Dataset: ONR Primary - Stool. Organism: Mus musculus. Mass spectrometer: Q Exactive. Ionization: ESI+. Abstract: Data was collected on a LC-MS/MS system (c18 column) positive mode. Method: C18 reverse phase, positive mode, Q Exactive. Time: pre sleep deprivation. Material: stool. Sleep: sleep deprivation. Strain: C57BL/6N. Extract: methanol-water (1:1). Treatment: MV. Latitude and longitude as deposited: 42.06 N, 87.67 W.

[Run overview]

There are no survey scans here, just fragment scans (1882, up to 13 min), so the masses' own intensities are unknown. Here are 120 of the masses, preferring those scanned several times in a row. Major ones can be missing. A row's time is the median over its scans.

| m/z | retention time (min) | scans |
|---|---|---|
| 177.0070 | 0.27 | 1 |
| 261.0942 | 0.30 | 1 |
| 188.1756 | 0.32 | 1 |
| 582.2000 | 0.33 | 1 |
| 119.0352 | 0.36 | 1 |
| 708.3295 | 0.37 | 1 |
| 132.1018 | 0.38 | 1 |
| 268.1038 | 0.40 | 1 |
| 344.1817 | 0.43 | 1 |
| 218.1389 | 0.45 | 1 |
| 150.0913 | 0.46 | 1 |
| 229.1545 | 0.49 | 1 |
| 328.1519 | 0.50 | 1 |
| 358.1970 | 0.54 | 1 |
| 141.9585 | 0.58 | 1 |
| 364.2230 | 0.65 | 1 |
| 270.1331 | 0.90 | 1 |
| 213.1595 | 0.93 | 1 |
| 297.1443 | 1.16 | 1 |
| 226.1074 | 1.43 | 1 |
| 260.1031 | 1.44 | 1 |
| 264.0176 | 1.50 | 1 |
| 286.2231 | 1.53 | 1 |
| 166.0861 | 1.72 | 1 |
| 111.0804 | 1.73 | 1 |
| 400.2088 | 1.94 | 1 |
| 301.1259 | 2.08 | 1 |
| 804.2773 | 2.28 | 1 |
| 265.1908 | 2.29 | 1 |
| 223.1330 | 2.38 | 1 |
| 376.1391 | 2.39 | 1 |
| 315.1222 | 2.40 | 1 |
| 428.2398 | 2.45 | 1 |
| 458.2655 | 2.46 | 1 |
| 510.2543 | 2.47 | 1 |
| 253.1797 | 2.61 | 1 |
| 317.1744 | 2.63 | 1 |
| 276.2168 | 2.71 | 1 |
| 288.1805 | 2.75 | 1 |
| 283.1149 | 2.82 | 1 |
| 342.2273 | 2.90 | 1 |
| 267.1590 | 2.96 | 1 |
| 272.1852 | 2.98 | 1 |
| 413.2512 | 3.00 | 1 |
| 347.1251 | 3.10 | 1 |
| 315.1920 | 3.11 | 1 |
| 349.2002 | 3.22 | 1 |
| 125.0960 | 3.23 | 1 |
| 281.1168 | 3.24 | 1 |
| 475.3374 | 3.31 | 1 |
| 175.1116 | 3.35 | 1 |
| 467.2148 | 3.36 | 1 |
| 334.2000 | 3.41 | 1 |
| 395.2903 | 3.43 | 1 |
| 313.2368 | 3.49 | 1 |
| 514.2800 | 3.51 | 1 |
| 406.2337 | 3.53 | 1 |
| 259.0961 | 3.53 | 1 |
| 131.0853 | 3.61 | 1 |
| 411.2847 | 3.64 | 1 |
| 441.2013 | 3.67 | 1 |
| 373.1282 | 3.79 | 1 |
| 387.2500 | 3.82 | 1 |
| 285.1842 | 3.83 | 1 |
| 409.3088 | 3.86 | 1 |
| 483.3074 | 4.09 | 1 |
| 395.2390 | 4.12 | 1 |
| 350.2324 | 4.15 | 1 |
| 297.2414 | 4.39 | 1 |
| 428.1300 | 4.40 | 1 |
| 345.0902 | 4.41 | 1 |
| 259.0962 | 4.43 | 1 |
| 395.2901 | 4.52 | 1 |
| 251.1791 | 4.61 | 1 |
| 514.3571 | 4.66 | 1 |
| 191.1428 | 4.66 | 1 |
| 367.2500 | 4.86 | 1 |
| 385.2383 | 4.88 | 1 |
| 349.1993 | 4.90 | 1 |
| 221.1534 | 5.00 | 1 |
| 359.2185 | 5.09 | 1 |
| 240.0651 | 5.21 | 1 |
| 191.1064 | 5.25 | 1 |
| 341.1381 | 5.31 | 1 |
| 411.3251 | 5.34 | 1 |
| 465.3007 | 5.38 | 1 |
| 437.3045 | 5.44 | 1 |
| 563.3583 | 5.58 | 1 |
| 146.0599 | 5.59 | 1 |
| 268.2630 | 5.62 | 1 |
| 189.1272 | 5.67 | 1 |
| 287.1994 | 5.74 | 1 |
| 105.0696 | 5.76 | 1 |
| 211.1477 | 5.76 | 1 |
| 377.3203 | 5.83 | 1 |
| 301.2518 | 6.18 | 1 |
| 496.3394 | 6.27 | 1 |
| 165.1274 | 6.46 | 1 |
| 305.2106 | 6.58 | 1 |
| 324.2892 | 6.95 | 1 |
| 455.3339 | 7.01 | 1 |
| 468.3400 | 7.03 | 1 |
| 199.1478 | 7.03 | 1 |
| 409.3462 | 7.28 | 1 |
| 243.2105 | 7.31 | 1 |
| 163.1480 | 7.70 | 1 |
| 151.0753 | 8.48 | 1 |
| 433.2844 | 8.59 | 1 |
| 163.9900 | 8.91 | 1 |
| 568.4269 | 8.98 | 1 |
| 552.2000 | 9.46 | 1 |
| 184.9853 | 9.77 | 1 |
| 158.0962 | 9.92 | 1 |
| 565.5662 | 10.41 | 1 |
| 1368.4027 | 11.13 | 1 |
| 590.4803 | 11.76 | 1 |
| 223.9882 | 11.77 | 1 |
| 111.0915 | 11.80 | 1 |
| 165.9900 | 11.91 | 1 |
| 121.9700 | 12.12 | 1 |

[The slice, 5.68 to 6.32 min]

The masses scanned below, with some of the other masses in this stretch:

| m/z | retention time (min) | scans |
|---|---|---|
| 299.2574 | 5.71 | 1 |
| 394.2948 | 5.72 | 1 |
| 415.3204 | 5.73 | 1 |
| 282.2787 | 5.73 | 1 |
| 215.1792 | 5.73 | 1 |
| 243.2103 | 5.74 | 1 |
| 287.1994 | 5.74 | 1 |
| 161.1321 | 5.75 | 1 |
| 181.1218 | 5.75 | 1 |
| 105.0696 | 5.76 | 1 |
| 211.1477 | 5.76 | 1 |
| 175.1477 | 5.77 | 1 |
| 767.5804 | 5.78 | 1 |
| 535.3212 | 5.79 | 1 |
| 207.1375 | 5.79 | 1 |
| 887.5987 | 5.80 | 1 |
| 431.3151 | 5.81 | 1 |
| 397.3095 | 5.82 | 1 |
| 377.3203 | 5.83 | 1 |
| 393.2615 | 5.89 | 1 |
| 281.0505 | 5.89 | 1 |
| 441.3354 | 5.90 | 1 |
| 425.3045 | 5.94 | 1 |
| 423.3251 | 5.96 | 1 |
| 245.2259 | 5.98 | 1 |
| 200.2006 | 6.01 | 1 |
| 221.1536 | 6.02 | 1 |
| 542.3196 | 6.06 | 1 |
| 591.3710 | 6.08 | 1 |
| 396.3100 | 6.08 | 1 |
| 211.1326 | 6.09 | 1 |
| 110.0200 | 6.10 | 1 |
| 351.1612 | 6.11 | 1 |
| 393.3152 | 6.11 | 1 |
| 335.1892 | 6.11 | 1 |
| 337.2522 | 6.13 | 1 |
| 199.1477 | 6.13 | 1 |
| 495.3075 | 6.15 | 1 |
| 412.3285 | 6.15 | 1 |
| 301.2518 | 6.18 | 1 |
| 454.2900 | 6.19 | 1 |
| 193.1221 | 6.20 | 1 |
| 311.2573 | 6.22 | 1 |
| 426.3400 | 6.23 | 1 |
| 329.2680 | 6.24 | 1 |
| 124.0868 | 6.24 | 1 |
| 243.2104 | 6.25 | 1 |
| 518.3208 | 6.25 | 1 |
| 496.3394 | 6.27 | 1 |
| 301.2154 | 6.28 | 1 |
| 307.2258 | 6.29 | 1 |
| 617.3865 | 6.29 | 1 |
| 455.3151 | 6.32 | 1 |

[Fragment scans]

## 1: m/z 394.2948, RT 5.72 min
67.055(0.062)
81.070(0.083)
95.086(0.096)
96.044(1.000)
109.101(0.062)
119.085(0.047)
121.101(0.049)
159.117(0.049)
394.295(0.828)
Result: Fragment formulas: 96.044 C5H6NO+, 95.086 C7H11+, 81.070 C6H9+. Tentative composition C23H40NO4+.

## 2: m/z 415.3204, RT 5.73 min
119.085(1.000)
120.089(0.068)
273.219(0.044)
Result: Ion formula C27H43O3+; adduct and structure open. Class: Prenol lipids.

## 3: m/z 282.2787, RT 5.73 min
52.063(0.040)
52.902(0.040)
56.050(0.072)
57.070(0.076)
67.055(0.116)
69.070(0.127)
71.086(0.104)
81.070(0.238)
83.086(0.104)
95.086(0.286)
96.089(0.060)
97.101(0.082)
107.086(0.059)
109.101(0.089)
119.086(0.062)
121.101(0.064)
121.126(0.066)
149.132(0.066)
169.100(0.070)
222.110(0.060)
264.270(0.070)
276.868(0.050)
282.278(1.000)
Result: Ion formula C18H36NO+; adduct and structure open.

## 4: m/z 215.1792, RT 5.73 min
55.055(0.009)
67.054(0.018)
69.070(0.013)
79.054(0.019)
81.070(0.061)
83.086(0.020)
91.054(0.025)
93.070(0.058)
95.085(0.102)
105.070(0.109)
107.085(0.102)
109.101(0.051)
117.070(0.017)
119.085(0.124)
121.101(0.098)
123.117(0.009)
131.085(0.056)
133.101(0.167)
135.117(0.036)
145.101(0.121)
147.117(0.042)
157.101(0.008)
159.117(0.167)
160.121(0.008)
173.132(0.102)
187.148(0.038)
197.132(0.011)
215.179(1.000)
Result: Assigned ions: 159.117 C12H15+, 145.101 C11H13+, 133.101 C10H13+, 119.085 C9H11+, 107.085 C8H11+, 105.070 C8H9+. Ion formula C16H23+; adduct and structure open.

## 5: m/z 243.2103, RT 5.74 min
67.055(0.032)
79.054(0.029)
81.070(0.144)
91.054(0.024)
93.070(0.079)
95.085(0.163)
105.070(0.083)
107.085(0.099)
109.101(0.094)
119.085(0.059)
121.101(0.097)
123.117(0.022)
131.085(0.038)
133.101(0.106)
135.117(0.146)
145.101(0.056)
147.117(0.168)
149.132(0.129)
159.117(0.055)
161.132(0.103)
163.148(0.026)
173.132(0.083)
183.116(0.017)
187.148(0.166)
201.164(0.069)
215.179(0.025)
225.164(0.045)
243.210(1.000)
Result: Ion formula C18H27+; adduct and structure open.

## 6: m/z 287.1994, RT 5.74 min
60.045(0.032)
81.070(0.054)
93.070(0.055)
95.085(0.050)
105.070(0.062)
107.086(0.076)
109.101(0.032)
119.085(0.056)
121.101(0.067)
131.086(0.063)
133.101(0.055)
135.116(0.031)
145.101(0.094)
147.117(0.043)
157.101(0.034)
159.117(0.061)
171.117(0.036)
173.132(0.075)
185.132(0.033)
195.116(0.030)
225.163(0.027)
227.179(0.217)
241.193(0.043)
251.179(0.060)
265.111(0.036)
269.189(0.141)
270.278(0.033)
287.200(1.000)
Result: Ion formula C19H27O2+; adduct and structure open.

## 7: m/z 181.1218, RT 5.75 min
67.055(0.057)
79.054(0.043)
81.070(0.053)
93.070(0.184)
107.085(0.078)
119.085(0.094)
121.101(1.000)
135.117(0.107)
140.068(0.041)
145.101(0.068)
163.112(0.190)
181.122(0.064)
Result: Assigned product ions: 163.112 C11H15O+, 121.101 C9H13+, 93.070 C7H9+. Ion formula C11H17O2+; adduct and structure open.

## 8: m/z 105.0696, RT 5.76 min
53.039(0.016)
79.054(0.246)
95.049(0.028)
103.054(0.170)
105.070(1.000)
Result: Ion formula C8H9+; adduct and structure open.

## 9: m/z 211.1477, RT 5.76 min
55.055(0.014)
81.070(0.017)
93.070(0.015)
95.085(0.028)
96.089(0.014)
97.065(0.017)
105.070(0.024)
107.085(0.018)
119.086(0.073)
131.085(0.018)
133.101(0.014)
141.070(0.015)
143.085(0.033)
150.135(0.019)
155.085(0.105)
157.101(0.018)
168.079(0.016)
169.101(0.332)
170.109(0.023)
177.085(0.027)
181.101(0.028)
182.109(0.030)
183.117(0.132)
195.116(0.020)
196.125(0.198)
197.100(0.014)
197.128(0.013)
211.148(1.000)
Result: Ion formula C16H19+; adduct and structure open.

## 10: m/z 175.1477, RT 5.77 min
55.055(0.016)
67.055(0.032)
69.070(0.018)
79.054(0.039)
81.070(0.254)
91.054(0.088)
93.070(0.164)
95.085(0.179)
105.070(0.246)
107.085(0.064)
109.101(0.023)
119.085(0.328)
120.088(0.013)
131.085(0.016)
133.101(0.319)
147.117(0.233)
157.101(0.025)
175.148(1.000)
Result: Ion formula C13H19+; adduct and structure open.

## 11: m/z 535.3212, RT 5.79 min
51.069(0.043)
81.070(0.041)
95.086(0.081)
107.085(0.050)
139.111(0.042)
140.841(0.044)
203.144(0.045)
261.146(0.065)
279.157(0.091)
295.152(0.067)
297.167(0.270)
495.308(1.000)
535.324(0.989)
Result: Tentative composition C28H48NaO8+. This scan alone may not settle the call.

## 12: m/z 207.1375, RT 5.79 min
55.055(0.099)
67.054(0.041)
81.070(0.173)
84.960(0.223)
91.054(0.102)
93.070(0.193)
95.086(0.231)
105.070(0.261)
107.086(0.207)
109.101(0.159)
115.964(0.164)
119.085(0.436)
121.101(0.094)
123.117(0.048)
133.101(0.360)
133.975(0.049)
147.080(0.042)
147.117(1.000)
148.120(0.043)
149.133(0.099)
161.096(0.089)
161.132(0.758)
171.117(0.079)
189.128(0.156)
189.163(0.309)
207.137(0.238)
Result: Ion formula C13H19O2+; adduct and structure open.

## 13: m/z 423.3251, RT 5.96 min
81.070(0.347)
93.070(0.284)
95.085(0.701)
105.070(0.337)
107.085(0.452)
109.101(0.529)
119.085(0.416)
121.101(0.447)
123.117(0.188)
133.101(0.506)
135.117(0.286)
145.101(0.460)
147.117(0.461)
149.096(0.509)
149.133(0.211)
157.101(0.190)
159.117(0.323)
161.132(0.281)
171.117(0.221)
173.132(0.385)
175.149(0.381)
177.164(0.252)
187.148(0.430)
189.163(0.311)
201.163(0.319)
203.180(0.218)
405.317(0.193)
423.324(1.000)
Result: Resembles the [M+H-H2O]+ spectrum of enoxolone (CC1(C(=O)O)CCC2(C)CCC3(C)C(=CC(=O)C4C5(C)CCC(O)C(C)(C)C5CCC43C)C2C1, m/z 453.3363); the precursor differs by -CH2O. 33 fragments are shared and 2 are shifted. Ion formula C29H43O2+. The scaffold is a hypothesis.

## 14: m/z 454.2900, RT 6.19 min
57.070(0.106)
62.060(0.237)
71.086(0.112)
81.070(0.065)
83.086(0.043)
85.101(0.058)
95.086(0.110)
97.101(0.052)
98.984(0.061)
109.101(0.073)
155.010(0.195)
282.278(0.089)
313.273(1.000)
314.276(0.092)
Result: Peaks explained: 313.273 C19H37O3+, 155.010 C3H8O5P+, 62.060 C2H8NO+. lysophosphatidylethanolamine; LPE 16:0; C21H44NO7P; [M+H]+. The spectrum gives chain length, not branching or attachment site.

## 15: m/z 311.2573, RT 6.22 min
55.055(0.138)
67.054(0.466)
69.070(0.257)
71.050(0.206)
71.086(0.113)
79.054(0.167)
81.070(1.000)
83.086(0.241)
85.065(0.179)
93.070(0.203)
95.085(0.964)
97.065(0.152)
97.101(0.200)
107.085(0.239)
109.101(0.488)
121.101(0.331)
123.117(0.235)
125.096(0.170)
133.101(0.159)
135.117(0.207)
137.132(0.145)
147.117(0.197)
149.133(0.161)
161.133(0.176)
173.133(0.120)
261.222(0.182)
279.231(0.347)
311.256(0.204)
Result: Ion formula C19H35O3+; adduct and structure open.

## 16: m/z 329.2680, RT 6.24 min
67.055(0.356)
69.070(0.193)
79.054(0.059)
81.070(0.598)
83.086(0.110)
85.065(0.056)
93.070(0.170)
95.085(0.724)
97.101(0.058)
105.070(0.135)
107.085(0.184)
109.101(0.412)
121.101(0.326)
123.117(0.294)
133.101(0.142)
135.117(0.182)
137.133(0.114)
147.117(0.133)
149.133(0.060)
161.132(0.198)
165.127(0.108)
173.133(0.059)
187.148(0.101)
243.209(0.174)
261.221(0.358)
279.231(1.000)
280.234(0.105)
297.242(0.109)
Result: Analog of 8-hydroxy-8-(3-octyloxiran-2-yl)octanoic acid (CCCCCCCCC1OC1C(O)CCCCCCC(=O)O); mass difference +14.0157, +CH2. 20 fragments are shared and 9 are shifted. Formula C19H36O4, [M+H]+. The formula is firmer than the structure.

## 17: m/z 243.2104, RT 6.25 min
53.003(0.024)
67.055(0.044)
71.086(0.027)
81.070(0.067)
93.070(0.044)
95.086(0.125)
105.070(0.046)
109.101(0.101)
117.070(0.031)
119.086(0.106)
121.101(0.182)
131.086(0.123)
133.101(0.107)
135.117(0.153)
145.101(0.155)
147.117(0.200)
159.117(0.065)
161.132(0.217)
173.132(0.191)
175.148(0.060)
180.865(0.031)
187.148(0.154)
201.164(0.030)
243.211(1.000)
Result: Ion formula C18H27+; adduct and structure open.

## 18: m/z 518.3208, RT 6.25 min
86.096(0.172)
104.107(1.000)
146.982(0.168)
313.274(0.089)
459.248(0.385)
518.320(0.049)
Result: The precursor loses C3H9N (trimethylamine) to 459.248. Marker ions: 104.107 choline. C24H50NO7P, seen as [M+Na]+: LPC 16:0. The spectrum gives chain length, not branching or attachment site.

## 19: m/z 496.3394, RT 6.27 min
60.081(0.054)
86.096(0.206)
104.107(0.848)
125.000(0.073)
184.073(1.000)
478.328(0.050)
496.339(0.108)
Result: Elutes with scan 18, and together they fit one molecule, C24H50NO7P, as [M+Na]+ there and [M+H]+ here. [M+H]+ of LPC 16:0, C24H50NO7P (rule-based lipid annotation). The spectrum gives chain length, not branching or attachment site.

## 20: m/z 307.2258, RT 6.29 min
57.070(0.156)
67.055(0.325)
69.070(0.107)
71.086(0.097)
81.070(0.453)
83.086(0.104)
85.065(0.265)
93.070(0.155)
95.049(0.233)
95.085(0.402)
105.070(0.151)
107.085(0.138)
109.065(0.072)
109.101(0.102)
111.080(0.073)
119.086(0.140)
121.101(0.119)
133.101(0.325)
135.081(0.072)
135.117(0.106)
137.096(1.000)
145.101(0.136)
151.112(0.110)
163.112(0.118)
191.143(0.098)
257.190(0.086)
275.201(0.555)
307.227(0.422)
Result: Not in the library, but it fragments like FA 18:4 offset by +30.0106 = +CH2O. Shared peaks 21, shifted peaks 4. Formula C19H30O3, [M+H]+. The formula is firmer than the structure.

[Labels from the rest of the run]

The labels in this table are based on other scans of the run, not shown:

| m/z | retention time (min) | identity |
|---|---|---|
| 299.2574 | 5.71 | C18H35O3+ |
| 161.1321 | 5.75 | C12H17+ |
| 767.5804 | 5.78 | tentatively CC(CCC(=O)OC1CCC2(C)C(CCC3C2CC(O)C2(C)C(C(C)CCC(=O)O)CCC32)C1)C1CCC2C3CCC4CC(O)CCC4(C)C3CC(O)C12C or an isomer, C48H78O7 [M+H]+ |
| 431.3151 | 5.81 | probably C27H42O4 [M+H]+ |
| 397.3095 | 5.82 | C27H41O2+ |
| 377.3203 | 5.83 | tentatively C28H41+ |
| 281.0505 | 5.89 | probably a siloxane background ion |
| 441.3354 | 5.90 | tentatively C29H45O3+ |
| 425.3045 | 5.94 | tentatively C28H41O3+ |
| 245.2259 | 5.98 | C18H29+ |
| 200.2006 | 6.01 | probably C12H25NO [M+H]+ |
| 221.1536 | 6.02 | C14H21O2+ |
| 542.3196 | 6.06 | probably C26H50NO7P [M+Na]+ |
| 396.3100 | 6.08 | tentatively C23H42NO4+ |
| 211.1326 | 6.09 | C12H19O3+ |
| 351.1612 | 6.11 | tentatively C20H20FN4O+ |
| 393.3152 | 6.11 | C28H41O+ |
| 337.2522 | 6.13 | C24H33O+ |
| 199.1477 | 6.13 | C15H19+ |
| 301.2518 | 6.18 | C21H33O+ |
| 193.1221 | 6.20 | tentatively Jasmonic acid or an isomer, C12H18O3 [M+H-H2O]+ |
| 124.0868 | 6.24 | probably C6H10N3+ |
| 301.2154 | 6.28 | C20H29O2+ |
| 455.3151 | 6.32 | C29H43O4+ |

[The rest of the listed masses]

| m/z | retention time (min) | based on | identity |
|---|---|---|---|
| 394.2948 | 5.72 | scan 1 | tentatively C23H40NO4+ |
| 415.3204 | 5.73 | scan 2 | C27H43O3+ |
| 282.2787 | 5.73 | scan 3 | C18H36NO+ |
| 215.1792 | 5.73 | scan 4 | C16H23+ |
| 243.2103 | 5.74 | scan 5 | C18H27+ |
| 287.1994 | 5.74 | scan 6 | C19H27O2+ |
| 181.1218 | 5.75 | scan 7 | C11H17O2+ |
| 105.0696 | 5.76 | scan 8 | C8H9+ |
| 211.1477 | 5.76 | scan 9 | C16H19+ |
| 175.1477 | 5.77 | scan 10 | C13H19+ |
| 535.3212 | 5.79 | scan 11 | tentatively C28H48NaO8+ |
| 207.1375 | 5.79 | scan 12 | C13H19O2+ |
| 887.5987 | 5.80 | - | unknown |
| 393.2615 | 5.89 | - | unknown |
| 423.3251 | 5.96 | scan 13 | C29H43O2+ |
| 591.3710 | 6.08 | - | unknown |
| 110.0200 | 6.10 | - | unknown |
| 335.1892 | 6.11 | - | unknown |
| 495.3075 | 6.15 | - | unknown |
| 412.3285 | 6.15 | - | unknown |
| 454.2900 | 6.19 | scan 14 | LPE 16:0, C21H44NO7P [M+H]+ |
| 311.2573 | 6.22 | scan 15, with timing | probably [M+H-H2O]+ of the molecule that gives 329.2680 (C19H36O4) |
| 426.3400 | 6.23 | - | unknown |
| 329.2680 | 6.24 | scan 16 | probably C19H36O4 [M+H]+ |
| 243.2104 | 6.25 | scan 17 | C18H27+ |
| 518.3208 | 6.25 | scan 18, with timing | probably [M+Na]+ of the molecule that gives 496.3394 (LPC 16:0) |
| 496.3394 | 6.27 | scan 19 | LPC 16:0, C24H50NO7P [M+H]+ |
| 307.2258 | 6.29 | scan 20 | probably C19H30O3 [M+H]+ |
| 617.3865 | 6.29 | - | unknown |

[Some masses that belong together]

- At 6.24 min, 2 masses probably come from one molecule, C19H36O4: 329.2680 [M+H]+ and 311.2573 [M+H-H2O]+.
- At 6.27 min, 2 masses probably come from one molecule, LPC 16:0 (C24H50NO7P): 496.3394 [M+H]+ and 518.3208 [M+Na]+.